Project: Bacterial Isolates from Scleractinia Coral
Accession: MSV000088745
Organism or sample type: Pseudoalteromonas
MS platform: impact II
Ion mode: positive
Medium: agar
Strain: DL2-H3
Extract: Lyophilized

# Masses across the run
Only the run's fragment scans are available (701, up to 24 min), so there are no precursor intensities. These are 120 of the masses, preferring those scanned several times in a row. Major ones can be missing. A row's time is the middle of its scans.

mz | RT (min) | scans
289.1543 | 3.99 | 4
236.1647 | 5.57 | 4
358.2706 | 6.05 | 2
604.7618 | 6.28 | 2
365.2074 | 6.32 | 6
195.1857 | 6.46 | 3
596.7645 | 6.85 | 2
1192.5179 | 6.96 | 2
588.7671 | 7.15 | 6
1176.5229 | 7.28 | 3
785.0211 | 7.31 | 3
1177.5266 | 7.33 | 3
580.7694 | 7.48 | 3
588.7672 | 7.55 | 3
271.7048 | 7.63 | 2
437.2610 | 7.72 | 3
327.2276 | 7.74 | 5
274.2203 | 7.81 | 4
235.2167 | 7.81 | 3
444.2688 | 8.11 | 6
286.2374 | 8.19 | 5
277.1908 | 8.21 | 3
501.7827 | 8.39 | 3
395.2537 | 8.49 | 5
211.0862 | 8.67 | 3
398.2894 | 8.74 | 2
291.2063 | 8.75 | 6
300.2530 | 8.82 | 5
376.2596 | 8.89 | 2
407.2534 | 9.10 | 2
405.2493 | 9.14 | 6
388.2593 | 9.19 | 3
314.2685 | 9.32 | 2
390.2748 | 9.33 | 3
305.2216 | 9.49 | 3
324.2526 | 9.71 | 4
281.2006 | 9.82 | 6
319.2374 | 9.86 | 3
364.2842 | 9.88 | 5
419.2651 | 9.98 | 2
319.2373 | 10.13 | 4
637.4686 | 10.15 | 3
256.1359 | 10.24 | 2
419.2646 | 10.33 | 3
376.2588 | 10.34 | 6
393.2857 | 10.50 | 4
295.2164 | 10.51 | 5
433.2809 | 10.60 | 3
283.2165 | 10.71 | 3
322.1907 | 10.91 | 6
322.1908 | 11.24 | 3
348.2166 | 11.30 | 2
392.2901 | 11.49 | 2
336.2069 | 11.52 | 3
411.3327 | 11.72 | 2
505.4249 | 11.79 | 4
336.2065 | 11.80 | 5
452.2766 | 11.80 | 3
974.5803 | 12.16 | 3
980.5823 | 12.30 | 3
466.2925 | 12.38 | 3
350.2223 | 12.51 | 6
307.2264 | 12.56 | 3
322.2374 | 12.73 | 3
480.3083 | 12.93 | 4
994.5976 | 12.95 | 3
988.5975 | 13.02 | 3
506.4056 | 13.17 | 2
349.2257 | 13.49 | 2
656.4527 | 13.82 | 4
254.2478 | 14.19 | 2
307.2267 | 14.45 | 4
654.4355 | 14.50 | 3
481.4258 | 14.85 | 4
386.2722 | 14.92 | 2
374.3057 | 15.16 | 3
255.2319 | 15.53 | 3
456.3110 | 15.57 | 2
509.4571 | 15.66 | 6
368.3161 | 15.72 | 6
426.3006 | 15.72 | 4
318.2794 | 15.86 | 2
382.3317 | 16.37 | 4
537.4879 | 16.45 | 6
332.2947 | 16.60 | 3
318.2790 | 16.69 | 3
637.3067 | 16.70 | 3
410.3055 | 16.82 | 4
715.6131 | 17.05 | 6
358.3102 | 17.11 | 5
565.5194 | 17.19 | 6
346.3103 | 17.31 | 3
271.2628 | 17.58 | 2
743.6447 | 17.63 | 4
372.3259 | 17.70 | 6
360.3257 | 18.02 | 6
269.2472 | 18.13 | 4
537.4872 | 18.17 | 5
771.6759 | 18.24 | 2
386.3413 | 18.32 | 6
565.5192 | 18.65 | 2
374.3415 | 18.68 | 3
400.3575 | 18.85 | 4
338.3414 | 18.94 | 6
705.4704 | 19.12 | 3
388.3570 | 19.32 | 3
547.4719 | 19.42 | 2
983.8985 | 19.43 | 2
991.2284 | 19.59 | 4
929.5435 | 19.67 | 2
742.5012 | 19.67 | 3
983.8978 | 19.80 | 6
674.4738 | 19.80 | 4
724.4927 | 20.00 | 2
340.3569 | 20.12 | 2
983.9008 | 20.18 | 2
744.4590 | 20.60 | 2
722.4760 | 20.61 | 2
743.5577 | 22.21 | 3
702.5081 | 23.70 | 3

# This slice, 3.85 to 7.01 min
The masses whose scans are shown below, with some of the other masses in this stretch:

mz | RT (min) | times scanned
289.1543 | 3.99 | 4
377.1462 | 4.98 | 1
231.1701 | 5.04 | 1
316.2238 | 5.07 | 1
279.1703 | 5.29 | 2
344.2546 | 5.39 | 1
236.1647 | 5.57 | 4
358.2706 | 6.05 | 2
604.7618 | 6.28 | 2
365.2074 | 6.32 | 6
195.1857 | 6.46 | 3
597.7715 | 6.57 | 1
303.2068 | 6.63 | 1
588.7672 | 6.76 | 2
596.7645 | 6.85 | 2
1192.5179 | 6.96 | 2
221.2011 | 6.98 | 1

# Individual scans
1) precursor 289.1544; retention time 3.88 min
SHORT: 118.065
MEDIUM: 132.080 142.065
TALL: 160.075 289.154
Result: Best ion formula, uncertain: C16H21N2O3+.
Peak assignments:
118.065 C8H8N+
132.080 C9H10N+
142.065 C10H8N+
160.075 C10H10NO+
289.154 C16H21N2O3+ precursor

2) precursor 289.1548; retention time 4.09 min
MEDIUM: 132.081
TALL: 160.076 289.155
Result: Best ion formula, uncertain: C16H21N2O3+.
Peak assignments:
132.081 C9H10N+
160.076 C10H10NO+
289.155 C16H21N2O3+ precursor

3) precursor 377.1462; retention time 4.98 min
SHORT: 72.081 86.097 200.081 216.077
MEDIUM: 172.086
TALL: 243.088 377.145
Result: Riboflavin, Cc1cc2nc3c(=O)[nH]c(=O)nc-3n(CC(O)C(O)C(O)CO)c2cc1C; C17H20N4O6, [M+H]+. No standard was run.
Chance of each structure for C17H20N4O6 [M+H]+:
0.93 Riboflavin, Cc1cc2nc3c(=O)[nH]c(=O)nc-3n(CC(O)C(O)C(O)CO)c2cc1C
0.07 not listed
Peak assignments:
72.081 C4H10N+
86.097 C5H12N+
172.086 C10H10N3+
200.081 C11H10N3O+
216.077 C11H10N3O2+
243.088 C12H11N4O2+ (piece *n1c2nc(=O)[nH]c(=O)c-2nc2cc(C)c(C)cc21)
377.145 C17H21N4O6+ precursor

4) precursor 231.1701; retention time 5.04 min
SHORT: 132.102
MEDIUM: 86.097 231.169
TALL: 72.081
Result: C11H23N2O3+; most likely C11H22N2O3 as [M+H]+. No structure assigned. Likely class: Carboxylic acids and derivatives.
Chance of each structure for C11H22N2O3 [M+H]+:
0.08 Valylleucine, CC(C)CC(NC(=O)C(N)C(C)C)C(=O)O
0.05 ValylIsoleucine, CCC(C)C(NC(=O)C(N)C(C)C)C(=O)O
0.87 not listed
Peak assignments:
72.081 C4H10N+
86.097 C5H12N+
132.102 C6H14NO2+
231.169 C11H23N2O3+ precursor

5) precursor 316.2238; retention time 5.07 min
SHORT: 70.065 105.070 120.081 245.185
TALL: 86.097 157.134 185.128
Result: C15H30N3O4+; most likely C15H29N3O4 as [M+H]+. No structure assigned.
Chance of each structure for C15H29N3O4 [M+H]+:
0.08 Ala-Ile-Ile, CCC(C)C(NC(=O)C(NC(=O)C(C)N)C(C)CC)C(=O)O
0.06 Ala-Ile-Leu, CCC(C)C(NC(=O)C(C)N)C(=O)NC(CC(C)C)C(=O)O
0.05 Ala-Leu-Ile, CCC(C)C(NC(=O)C(CC(C)C)NC(=O)C(C)N)C(=O)O
0.03 Ala-Leu-Leu, CC(C)CC(NC(=O)C(CC(C)C)NC(=O)C(C)N)C(=O)O
0.78 not listed
Peak assignments:
70.065 C4H8N+
86.097 C5H12N+
105.070 C8H9+
120.081 C8H10N+
157.134 C8H17N2O+
185.128 C9H17N2O2+
245.185 C12H25N2O3+

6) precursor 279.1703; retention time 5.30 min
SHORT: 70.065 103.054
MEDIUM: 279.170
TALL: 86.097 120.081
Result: [M+H]+ of C15H22N2O3; probably H-Leu-Phe-OH, CC(C)CC(N)C(=O)NC(Cc1ccccc1)C(=O)O or a near isomer. Likely class: Carboxylic acids and derivatives.
Chance of each structure for C15H22N2O3 [M+H]+:
0.17 H-Leu-Phe-OH, CC(C)CC(N)C(=O)NC(Cc1ccccc1)C(=O)O
0.10 H-Ile-Phe, CCC(C)C(N)C(=O)NC(Cc1ccccc1)C(=O)O
0.73 not listed
Peak assignments:
70.065 C4H8N+
86.097 C5H12N+
103.054 C8H7+
120.081 C8H10N+
279.170 C15H23N2O3+ precursor

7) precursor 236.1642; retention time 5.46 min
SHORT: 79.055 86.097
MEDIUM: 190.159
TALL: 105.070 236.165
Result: C14H22NO2+; most likely C14H21NO2 as [M+H]+. No structure assigned.
Peak assignments:
79.055 C6H7+
86.097 C5H12N+
105.070 C8H9+
190.159 C13H20N+
236.165 C14H22NO2+ precursor

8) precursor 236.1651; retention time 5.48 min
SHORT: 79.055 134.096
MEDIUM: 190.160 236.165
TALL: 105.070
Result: C14H22NO2+; most likely C14H21NO2 as [M+H]+. No structure assigned.
Peak assignments:
79.055 C6H7+
105.070 C8H9+
134.096 C9H12N+
190.160 C13H20N+
236.165 C14H22NO2+ precursor

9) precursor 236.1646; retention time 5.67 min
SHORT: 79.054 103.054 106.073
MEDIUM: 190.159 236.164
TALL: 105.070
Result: Tentatively 4-methyl-2-(2-phenylethylamino)pentanoic acid, CC(C)CC(NCCc1ccccc1)C(=O)O or a related isomer (C14H21NO2, [M+H]+).
Chance of each structure for C14H21NO2 [M+H]+:
0.37 4-methyl-2-(2-phenylethylamino)pentanoic acid, CC(C)CC(NCCc1ccccc1)C(=O)O
0.63 not listed
Peak assignments:
79.054 C6H7+
103.054 C8H7+
105.070 C8H9+
190.159 C13H20N+
236.164 C14H22NO2+ precursor

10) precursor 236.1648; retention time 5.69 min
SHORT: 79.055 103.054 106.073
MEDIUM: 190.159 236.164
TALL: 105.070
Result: Tentatively 4-methyl-2-(2-phenylethylamino)pentanoic acid, CC(C)CC(NCCc1ccccc1)C(=O)O or a related isomer (C14H21NO2, [M+H]+).
Chance of each structure for C14H21NO2 [M+H]+:
0.37 4-methyl-2-(2-phenylethylamino)pentanoic acid, CC(C)CC(NCCc1ccccc1)C(=O)O
0.63 not listed
Peak assignments:
79.055 C6H7+
103.054 C8H7+
105.070 C8H9+
190.159 C13H20N+
236.164 C14H22NO2+ precursor

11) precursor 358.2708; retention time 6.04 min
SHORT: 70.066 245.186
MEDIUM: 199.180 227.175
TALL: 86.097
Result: C18H36N3O4+; most likely C18H35N3O4 as [M+H]+. No structure assigned.
Chance of each structure for C18H35N3O4 [M+H]+:
0.15 Leu-leu-leu, CC(C)CC(N)C(=O)NC(CC(C)C)C(=O)NC(CC(C)C)C(=O)O
0.04 Ile-Ile-Ile, CCC(C)C(N)C(=O)NC(C(=O)NC(C(=O)O)C(C)CC)C(C)CC
0.81 not listed
Peak assignments:
70.066 C4H8N+
86.097 C5H12N+
199.180 C11H23N2O+
227.175 C12H23N2O2+
245.186 C12H25N2O3+

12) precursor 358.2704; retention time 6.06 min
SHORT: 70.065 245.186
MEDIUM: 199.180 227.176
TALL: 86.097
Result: C18H36N3O4+; most likely C18H35N3O4 as [M+H]+. No structure assigned.
Chance of each structure for C18H35N3O4 [M+H]+:
0.15 Leu-leu-leu, CC(C)CC(N)C(=O)NC(CC(C)C)C(=O)NC(CC(C)C)C(=O)O
0.04 Ile-Ile-Ile, CCC(C)C(N)C(=O)NC(C(=O)NC(C(=O)O)C(C)CC)C(C)CC
0.81 not listed
Peak assignments:
70.065 C4H8N+
86.097 C5H12N+
199.180 C11H23N2O+
227.176 C12H23N2O2+
245.186 C12H25N2O3+

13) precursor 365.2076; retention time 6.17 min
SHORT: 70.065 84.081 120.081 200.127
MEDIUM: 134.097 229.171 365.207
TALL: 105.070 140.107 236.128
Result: Small ions: 140.107 C8H14NO+, 134.097 C9H12N+, 105.070 C8H9+, 84.081 C5H10N+. Formula candidates: C19H29N2O5+ 0.36. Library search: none.

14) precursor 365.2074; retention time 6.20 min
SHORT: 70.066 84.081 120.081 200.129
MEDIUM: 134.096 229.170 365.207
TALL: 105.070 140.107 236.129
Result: Small ions: 140.107 C8H14NO+, 134.096 C9H12N+, 105.070 C8H9+, 84.081 C5H10N+, 70.066 C4H8N+. Formula candidates: C19H29N2O5+ 0.45. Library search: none.

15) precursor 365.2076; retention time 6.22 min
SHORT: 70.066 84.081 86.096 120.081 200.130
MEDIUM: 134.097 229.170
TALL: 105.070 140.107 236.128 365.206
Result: Small ions: 140.107 C8H14NO+, 134.097 C9H12N+, 105.070 C8H9+, 86.096 C5H12N+, 70.066 C4H8N+. Formula candidates: C19H29N2O5+ 0.42. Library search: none.

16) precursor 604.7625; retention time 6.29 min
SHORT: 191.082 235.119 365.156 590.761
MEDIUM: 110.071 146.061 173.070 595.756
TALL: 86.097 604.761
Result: Small ions: 110.071 C5H8N3+, 86.097 C5H12N+. Commonly read as 110.071 (histidine immonium), 86.097 (leucine or isoleucine immonium), though other structures fit. Formula: undetermined. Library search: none.

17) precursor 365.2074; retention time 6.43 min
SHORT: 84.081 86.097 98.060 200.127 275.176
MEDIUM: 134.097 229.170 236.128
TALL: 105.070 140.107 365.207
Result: Formula candidates: C19H29N2O5+ 0.73. Top candidate: [M+H]+ of C19H28N2O5. If C19H29N2O5+: fragment formulas: 275.176 C16H23N2O2+, 236.128 C13H18NO3+, 229.170 C15H21N2+, 200.127 C10H18NO3+, 140.107 C8H14NO+, 134.097 C9H12N+, 105.070 C8H9+, 98.060 C5H8NO+, 86.097 C5H12N+, 84.081 C5H10N+. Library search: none.

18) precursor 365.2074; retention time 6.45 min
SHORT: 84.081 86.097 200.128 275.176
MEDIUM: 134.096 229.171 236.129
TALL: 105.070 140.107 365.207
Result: Formula candidates: C19H29N2O5+ 0.65. Top candidate: [M+H]+ of C19H28N2O5. If C19H29N2O5+: fragment formulas: 275.176 C16H23N2O2+, 236.129 C13H18NO3+, 229.171 C15H21N2+, 200.128 C10H18NO3+, 140.107 C8H14NO+, 134.096 C9H12N+, 105.070 C8H9+, 86.097 C5H12N+, 84.081 C5H10N+. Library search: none.

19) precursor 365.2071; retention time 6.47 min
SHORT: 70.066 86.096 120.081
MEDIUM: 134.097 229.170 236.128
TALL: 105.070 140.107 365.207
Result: Formula candidates: C19H29N2O5+ 0.84. Top candidate: [M+H]+ of C19H28N2O5. If C19H29N2O5+: peaks explained: 236.128 C13H18NO3+, 229.170 C15H21N2+, 140.107 C8H14NO+, 134.097 C9H12N+, 120.081 C8H10N+, 105.070 C8H9+, 86.096 C5H12N+, 70.066 C4H8N+. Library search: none.

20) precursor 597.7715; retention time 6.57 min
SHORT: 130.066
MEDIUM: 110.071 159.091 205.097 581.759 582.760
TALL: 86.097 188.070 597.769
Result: Small ions: 159.091 C10H11N2+, 110.071 C5H8N3+, 86.097 C5H12N+. Commonly read as 159.091 (tryptophan immonium), 110.071 (histidine immonium), 86.097 (leucine or isoleucine immonium), though other structures fit. Formula: undetermined. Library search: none.

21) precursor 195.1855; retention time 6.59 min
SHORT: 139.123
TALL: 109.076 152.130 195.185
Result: The ion is C12H23N2+.
Peak assignments:
109.076 C6H9N2+
139.123 C8H15N2+
195.185 C12H23N2+ precursor

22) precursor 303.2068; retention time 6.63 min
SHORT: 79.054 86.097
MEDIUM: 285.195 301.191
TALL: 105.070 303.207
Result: C18H27N2O2+; most likely C18H26N2O2 as [M+H]+. No structure assigned.
Peak assignments:
79.054 C6H7+
86.097 C5H12N+
105.070 C8H9+
285.195 C18H25N2O+
303.207 C18H27N2O2+ precursor

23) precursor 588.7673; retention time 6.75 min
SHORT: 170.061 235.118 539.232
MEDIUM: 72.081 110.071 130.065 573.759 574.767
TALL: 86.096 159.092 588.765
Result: Small ions: 159.092 C10H11N2+, 130.065 C9H8N+, 110.071 C5H8N3+, 86.096 C5H12N+, 72.081 C4H10N+. Commonly read as 159.092 (tryptophan immonium), 110.071 (histidine immonium), 86.096 (leucine or isoleucine immonium), though other structures fit. Formula: undetermined. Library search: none.

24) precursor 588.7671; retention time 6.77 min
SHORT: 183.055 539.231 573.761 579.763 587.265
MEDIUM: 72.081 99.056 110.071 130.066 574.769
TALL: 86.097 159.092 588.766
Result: Small ions: 159.092 C10H11N2+, 130.066 C9H8N+, 110.071 C5H8N3+, 99.056 C4H7N2O+, 86.097 C5H12N+, 72.081 C4H10N+. Commonly read as 159.092 (tryptophan immonium), 130.066 (indole methylene), 110.071 (histidine immonium), though other structures fit. Formula: undetermined. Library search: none.

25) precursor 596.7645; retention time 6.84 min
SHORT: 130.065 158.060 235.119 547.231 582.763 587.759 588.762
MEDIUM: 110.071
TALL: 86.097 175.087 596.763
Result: Small ions: 130.065 C9H8N+, 110.071 C5H8N3+, 86.097 C5H12N+. Commonly read as 110.071 (histidine immonium), 86.097 (leucine or isoleucine immonium), though other structures fit. Formula: undetermined. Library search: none.

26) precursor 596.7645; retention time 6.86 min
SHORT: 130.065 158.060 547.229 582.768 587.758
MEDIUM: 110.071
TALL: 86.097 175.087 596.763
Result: Small ions: 130.065 C9H8N+, 110.071 C5H8N3+, 86.097 C5H12N+. Commonly read as 110.071 (histidine immonium), 86.097 (leucine or isoleucine immonium), though other structures fit. Formula: undetermined. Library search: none.

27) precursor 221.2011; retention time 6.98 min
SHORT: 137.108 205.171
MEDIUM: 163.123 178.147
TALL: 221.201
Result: C14H25N2+; most likely C14H24N2 as [M+H]+. No structure assigned.
Chance of each structure for C14H24N2 [M+H]+:
0.22 2,3-dimethyl-1-N,4-N-di(propan-2-yl)benzene-1,4-diamine, Cc1c(NC(C)C)ccc(NC(C)C)c1C
0.12 2,5-dimethyl-1-N,4-N-di(propan-2-yl)benzene-1,4-diamine, Cc1cc(NC(C)C)c(C)cc1NC(C)C
0.03 CCCc1nc2n(c1CC)C(C)CC(C)C2
0.63 not listed
Peak assignments:
137.108 C8H13N2+
163.123 C10H15N2+
178.147 C11H18N2+•
221.201 C14H25N2+ precursor

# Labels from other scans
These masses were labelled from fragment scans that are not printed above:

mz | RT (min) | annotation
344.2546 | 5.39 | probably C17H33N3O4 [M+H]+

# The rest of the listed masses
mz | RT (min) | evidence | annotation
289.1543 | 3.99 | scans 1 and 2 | tentatively C16H21N2O3+
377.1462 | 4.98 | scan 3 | Riboflavin, C17H20N4O6 [M+H]+
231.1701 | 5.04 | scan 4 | probably C11H22N2O3 [M+H]+
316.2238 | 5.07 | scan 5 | probably C15H29N3O4 [M+H]+
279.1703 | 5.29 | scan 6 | likely H-Leu-Phe-OH or an isomer, C15H22N2O3 [M+H]+
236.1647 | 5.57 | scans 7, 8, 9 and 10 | tentatively 4-methyl-2-(2-phenylethylamino)pentanoic acid or an isomer, C14H21NO2 [M+H]+
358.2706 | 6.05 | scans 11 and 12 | probably C18H35N3O4 [M+H]+
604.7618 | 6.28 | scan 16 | unassigned
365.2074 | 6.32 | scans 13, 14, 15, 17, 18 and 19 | unassigned
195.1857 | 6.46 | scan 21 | C12H23N2+
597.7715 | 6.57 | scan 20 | unassigned
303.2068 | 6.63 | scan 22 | probably C18H26N2O2 [M+H]+
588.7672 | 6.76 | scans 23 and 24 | unassigned
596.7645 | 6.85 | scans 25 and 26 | unassigned
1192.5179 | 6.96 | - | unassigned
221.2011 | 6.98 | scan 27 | probably C14H24N2 [M+H]+